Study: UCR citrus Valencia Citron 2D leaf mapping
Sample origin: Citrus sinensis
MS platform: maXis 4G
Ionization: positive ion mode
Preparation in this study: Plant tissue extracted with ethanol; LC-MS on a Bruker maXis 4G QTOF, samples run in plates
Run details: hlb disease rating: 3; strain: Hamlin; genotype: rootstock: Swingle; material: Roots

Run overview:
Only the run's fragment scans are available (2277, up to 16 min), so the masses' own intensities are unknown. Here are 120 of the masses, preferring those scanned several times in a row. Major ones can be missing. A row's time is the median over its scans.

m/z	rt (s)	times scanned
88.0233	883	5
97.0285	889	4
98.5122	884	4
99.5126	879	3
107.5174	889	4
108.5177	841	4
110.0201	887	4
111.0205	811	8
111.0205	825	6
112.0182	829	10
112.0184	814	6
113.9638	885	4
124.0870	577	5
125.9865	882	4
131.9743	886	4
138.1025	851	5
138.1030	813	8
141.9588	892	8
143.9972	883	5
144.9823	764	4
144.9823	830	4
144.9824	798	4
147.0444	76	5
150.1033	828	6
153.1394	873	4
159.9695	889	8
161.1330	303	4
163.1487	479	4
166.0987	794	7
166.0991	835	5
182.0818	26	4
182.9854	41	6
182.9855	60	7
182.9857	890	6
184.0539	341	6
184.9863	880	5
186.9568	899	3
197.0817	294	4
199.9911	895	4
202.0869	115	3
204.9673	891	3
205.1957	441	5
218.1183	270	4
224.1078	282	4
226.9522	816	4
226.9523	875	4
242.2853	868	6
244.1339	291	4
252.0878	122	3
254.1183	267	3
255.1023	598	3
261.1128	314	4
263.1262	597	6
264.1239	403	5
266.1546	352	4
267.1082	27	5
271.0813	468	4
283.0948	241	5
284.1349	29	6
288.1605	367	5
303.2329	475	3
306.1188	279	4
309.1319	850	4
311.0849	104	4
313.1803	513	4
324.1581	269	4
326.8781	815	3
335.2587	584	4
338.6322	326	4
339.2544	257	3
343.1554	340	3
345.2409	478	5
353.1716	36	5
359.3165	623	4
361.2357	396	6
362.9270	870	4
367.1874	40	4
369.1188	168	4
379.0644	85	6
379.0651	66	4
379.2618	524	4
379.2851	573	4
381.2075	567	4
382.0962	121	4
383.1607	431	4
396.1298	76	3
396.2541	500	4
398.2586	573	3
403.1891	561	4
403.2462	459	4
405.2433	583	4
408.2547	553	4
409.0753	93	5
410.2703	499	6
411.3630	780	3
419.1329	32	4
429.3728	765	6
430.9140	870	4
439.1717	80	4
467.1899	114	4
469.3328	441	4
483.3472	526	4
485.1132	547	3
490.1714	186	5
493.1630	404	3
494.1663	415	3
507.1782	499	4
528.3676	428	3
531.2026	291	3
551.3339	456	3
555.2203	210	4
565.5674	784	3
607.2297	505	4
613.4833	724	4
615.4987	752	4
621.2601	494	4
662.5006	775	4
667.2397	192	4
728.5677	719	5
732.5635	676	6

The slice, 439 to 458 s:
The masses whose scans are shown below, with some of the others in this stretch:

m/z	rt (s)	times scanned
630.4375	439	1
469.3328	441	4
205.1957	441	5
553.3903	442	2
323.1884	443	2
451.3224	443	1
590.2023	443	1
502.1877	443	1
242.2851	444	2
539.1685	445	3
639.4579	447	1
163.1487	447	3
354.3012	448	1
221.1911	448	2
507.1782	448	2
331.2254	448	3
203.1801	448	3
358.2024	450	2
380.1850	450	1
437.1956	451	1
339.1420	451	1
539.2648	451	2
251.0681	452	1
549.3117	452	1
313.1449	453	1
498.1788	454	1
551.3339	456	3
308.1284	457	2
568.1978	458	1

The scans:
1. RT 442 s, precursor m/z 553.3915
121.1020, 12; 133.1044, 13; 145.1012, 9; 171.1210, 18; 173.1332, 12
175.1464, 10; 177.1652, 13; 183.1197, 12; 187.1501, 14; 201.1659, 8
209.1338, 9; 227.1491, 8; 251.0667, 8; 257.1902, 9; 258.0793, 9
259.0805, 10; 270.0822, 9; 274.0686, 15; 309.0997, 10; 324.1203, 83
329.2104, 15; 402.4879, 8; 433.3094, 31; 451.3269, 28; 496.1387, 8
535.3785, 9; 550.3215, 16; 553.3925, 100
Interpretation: Best ion formula, uncertain: C35H53O5+. Much of the strong signal is not assigned to this ion.

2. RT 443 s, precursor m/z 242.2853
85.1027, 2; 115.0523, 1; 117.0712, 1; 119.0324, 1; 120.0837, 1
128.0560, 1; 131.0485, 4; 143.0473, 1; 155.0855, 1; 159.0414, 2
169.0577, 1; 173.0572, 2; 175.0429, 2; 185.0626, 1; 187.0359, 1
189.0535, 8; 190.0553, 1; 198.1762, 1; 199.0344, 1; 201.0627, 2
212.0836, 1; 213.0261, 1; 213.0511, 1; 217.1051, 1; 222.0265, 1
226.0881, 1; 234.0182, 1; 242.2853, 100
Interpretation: Best ion formula, uncertain: C16H36N+.

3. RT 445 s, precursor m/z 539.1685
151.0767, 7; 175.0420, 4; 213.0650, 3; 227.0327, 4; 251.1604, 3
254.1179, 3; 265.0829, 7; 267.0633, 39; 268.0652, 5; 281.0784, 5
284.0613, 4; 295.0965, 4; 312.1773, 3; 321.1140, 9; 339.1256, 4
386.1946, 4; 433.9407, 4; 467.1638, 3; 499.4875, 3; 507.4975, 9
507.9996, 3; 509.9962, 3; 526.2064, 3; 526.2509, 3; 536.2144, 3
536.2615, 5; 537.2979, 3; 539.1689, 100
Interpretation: Ion C30H28NaO8+, likely [M+Na]+ of C30H28O8; structure open. A better scan would help confirm this. Confidence 0.90.
Fragment ions: 539.1689 C30H28NaO8+ precursor; 295.0965 C18H15O4+; 281.0784 C15H14NaO4+; 267.0633 C14H12NaO4+; 227.0327 C11H8NaO4+

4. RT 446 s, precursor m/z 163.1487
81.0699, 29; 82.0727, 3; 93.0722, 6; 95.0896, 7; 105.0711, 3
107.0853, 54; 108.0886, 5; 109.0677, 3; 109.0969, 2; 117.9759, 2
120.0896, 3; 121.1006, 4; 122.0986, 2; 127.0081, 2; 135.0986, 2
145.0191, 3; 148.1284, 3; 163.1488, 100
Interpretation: Composition C12H19+; not identified further. A better scan would help confirm this. Confidence 0.95.
Fragment ions: 163.1488 C12H19+ precursor; 121.1006 C9H13+; 107.0853 C8H11+; 81.0699 C6H9+

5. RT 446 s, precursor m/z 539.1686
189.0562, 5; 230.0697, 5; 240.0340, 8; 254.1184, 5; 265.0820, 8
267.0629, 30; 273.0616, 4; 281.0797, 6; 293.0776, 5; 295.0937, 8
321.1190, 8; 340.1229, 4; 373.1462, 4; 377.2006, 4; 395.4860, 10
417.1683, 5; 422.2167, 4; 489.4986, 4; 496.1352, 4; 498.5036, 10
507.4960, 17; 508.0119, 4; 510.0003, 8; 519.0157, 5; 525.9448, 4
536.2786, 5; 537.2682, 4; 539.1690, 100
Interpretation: Composition C30H28NaO8+; not identified further. A better scan would help confirm this.

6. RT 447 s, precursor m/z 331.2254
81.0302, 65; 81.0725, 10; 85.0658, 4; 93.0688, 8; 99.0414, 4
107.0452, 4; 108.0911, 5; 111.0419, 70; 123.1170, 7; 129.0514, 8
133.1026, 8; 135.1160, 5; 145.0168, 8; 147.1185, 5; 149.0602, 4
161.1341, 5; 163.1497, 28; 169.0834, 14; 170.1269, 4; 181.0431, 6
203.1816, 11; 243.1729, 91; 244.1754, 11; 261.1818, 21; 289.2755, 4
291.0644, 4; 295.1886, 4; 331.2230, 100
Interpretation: Best ion formula, uncertain: C19H32NaO3+. A better scan would help confirm this. Confidence 0.71.
Fragment ions: 331.2230 C19H32NaO3+ precursor; 243.1729 C15H24NaO+; 169.0834 C7H14NaO3+; 149.0602 C9H9O2+; 123.1170 C9H15+; 111.0419 C4H8NaO2+; 99.0414 C3H8NaO2+; 85.0658 C5H9O+; 81.0302 C3H6NaO+

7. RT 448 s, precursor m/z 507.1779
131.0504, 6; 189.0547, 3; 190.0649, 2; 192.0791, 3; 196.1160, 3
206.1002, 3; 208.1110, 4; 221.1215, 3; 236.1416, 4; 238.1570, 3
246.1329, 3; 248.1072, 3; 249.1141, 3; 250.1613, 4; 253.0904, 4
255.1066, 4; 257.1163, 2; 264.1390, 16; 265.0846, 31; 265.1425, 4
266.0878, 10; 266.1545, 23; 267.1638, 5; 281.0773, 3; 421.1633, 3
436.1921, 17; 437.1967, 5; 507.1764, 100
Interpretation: Best ion formula, uncertain: C30H28NaO6+. A better scan would help confirm this.

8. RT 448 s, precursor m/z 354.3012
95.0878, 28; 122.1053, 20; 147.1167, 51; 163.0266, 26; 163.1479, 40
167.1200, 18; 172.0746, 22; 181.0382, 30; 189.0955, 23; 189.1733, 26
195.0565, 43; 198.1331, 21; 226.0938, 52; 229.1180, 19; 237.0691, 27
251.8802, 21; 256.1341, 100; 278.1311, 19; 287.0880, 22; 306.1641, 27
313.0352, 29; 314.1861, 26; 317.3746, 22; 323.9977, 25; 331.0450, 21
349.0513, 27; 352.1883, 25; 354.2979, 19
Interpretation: Best ion formula, uncertain: C21H40NO3+. Much of the strong signal is not assigned to this ion.

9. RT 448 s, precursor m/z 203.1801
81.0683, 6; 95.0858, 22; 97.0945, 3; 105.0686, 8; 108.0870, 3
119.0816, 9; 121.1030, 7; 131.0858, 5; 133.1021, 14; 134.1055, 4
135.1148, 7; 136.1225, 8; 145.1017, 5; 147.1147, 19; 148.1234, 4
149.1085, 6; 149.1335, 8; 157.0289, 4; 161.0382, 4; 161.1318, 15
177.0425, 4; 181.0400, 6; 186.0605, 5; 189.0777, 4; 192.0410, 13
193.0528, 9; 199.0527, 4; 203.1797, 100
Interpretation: Composition C15H23+; not identified further.

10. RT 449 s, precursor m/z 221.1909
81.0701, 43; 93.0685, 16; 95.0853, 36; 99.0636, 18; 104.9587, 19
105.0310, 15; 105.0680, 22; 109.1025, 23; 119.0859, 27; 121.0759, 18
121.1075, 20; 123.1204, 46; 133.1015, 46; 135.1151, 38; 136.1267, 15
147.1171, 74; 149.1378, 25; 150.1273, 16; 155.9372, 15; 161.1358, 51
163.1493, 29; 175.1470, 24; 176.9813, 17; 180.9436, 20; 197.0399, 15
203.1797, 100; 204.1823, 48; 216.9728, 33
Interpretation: Mass differences fit H2O to 203.1797. By mass alone: 147.1171 C11H15+, 133.1015 C10H13+, 119.0859 C9H11+, 95.0853 C7H11+, 81.0701 C6H9+.

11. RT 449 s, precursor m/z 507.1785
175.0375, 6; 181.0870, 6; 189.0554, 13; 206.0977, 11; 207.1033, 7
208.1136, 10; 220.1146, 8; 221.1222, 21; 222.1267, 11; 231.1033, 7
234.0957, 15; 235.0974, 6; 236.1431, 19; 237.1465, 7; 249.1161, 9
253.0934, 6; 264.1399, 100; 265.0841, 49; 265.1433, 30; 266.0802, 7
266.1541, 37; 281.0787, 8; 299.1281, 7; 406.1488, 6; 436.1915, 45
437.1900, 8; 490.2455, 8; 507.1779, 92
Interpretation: Best ion formula, uncertain: C30H28NaO6+. A better scan would help confirm this.

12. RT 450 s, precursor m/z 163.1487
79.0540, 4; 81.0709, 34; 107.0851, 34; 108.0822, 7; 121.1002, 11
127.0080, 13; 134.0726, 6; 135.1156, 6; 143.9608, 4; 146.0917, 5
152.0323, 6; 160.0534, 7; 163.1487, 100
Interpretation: Composition C12H19+; not identified further. A better scan would help confirm this. Confidence 0.98.
Fragment ions: 163.1487 C12H19+ precursor; 107.0851 C8H11+; 81.0709 C6H9+; 79.0540 C6H7+

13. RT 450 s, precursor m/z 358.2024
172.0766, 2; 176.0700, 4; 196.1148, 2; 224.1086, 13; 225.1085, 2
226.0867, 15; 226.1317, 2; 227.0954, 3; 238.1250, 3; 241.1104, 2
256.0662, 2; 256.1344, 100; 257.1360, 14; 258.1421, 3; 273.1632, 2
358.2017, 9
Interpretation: Composition C21H28NO4+; not identified further. Confidence 0.99.
Fragment ions: 358.2017 C21H28NO4+ precursor; 256.1344 C16H18NO2+; 226.0867 C14H12NO2+; 176.0700 C10H10NO2+

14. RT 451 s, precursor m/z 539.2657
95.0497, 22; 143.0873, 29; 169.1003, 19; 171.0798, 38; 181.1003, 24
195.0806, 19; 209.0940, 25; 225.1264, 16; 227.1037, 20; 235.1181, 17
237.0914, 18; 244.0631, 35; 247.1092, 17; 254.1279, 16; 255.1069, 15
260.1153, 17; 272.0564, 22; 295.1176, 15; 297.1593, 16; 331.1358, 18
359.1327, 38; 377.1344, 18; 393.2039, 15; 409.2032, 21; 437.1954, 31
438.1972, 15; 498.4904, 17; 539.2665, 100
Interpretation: Best ion formula, uncertain: C31H39O8+. A better scan would help confirm this.

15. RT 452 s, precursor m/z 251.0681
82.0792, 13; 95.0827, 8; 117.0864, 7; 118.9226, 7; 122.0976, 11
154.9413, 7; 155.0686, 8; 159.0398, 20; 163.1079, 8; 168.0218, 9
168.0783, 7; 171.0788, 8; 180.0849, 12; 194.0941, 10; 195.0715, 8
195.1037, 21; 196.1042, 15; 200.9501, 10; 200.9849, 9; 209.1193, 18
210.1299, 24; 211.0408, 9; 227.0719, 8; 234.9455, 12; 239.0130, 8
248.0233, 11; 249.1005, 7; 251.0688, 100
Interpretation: Composition C14H12NaO3+; not identified further. This ion alone may not settle the call. Much of the strong signal is not assigned to this ion.

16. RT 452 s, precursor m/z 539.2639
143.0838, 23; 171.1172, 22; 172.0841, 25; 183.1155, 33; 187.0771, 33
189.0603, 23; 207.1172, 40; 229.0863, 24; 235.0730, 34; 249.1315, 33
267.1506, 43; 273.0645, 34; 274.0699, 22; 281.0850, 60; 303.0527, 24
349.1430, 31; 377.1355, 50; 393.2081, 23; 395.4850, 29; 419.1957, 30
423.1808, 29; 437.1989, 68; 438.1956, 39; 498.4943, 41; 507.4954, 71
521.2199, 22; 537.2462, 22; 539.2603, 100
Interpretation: Best ion formula, uncertain: C31H39O8+. A better scan would help confirm this.

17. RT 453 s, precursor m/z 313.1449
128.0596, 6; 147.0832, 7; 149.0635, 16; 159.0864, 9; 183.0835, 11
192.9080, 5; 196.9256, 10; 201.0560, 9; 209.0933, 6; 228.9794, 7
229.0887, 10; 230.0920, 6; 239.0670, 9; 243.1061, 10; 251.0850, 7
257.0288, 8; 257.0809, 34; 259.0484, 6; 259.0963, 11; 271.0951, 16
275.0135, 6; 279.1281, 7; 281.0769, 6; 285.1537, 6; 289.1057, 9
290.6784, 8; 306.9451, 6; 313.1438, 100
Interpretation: Best ion formula, uncertain: C19H21O4+.

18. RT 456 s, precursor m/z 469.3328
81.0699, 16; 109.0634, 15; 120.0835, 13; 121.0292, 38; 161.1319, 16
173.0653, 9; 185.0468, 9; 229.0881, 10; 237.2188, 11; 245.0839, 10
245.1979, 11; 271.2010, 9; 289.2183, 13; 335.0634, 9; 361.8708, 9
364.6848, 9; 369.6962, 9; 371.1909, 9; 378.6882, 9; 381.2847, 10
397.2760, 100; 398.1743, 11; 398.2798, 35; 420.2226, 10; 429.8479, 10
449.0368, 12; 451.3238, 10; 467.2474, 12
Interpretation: Composition C30H45O4+; not identified further.

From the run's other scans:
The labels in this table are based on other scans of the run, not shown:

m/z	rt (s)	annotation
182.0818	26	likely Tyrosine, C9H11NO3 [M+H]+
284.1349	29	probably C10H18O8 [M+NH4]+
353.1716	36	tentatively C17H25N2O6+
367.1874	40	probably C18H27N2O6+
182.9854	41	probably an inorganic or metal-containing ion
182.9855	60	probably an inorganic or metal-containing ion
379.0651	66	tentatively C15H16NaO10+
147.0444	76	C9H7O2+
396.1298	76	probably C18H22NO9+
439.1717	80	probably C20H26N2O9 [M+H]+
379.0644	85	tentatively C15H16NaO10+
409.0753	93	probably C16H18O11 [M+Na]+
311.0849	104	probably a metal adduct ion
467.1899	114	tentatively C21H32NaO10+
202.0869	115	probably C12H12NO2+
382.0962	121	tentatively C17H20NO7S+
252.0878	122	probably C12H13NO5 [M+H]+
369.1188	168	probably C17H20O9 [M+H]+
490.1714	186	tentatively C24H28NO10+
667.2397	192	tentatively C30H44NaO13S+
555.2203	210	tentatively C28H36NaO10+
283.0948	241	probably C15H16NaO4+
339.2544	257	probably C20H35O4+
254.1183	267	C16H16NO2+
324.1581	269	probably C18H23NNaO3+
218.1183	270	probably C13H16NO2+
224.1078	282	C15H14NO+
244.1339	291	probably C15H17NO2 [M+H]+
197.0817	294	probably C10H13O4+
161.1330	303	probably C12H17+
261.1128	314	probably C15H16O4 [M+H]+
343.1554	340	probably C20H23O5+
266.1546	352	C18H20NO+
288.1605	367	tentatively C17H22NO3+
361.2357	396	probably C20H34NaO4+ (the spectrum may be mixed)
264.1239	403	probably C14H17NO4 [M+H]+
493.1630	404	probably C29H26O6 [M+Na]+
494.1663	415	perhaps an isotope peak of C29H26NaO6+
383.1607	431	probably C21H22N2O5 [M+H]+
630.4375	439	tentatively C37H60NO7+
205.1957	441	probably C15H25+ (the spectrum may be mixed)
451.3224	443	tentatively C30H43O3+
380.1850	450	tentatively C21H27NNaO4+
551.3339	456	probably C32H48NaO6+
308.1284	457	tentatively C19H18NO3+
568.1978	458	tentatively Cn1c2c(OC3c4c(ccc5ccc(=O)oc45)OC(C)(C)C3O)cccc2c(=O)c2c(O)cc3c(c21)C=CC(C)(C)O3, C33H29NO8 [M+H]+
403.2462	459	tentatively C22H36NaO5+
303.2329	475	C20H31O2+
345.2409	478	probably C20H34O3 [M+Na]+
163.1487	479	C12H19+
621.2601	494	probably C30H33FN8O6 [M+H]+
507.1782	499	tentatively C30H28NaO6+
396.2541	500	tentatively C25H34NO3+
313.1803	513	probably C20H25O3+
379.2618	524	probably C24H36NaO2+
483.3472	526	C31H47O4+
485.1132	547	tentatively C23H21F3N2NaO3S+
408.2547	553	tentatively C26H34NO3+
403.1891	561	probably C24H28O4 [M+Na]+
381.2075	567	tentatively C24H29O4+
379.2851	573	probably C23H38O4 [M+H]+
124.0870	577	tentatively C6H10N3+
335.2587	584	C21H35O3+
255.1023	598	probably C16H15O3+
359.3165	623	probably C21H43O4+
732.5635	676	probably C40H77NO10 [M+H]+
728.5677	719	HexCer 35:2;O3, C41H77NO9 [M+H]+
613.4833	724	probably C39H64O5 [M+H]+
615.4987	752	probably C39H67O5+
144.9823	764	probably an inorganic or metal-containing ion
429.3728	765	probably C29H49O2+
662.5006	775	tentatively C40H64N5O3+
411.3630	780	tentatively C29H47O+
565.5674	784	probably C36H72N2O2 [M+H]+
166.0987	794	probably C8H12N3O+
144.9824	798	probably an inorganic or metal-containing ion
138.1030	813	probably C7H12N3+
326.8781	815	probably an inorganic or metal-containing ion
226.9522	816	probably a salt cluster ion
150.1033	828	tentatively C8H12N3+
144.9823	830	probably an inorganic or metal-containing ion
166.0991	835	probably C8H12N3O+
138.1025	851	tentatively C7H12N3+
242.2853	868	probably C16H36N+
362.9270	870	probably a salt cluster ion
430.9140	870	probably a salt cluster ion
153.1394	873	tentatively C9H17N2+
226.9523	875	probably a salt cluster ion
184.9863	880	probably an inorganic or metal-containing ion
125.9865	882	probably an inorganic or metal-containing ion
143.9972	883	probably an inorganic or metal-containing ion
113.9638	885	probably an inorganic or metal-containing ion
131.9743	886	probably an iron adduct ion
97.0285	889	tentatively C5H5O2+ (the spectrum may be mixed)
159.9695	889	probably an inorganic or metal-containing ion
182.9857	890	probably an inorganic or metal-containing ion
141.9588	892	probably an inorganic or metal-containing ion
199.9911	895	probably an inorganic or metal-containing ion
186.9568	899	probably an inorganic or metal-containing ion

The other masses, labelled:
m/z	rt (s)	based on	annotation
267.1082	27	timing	probably [M+H]+ of the molecule that gives 284.1349 (C10H18O8)
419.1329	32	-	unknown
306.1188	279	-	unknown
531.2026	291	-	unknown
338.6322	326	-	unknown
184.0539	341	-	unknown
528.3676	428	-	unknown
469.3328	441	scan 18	probably C30H45O4+
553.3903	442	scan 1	tentatively C35H53O5+ (the spectrum may be mixed)
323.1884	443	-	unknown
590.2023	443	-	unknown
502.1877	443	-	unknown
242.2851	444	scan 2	tentatively C16H36N+
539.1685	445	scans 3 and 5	probably C30H28O8 [M+Na]+
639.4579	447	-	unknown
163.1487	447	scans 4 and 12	probably C12H19+
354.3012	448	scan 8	tentatively C21H40NO3+ (the spectrum may be mixed)
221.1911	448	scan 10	unknown
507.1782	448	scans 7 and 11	tentatively C30H28NaO6+
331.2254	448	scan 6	tentatively C19H32NaO3+
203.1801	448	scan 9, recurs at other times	probably C15H23+ (perhaps background, or a peak's tail)
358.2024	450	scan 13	C21H28NO4+
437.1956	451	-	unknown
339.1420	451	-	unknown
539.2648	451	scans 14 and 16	tentatively C31H39O8+
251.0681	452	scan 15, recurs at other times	probably C14H12NaO3+ (the spectrum may be mixed) (perhaps background, or a peak's tail)
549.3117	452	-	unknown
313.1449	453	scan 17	tentatively C19H21O4+
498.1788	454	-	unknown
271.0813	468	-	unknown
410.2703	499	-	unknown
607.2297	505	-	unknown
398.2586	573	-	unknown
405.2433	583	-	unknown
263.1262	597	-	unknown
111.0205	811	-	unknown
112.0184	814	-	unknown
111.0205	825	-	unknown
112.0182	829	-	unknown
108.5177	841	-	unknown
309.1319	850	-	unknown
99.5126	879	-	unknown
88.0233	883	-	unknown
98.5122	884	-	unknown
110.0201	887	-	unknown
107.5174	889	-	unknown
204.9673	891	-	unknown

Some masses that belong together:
- At 29 s, 2 masses probably come from one molecule, C10H18O8: 284.1349 [M+NH4]+ and 267.1082 [M+H]+.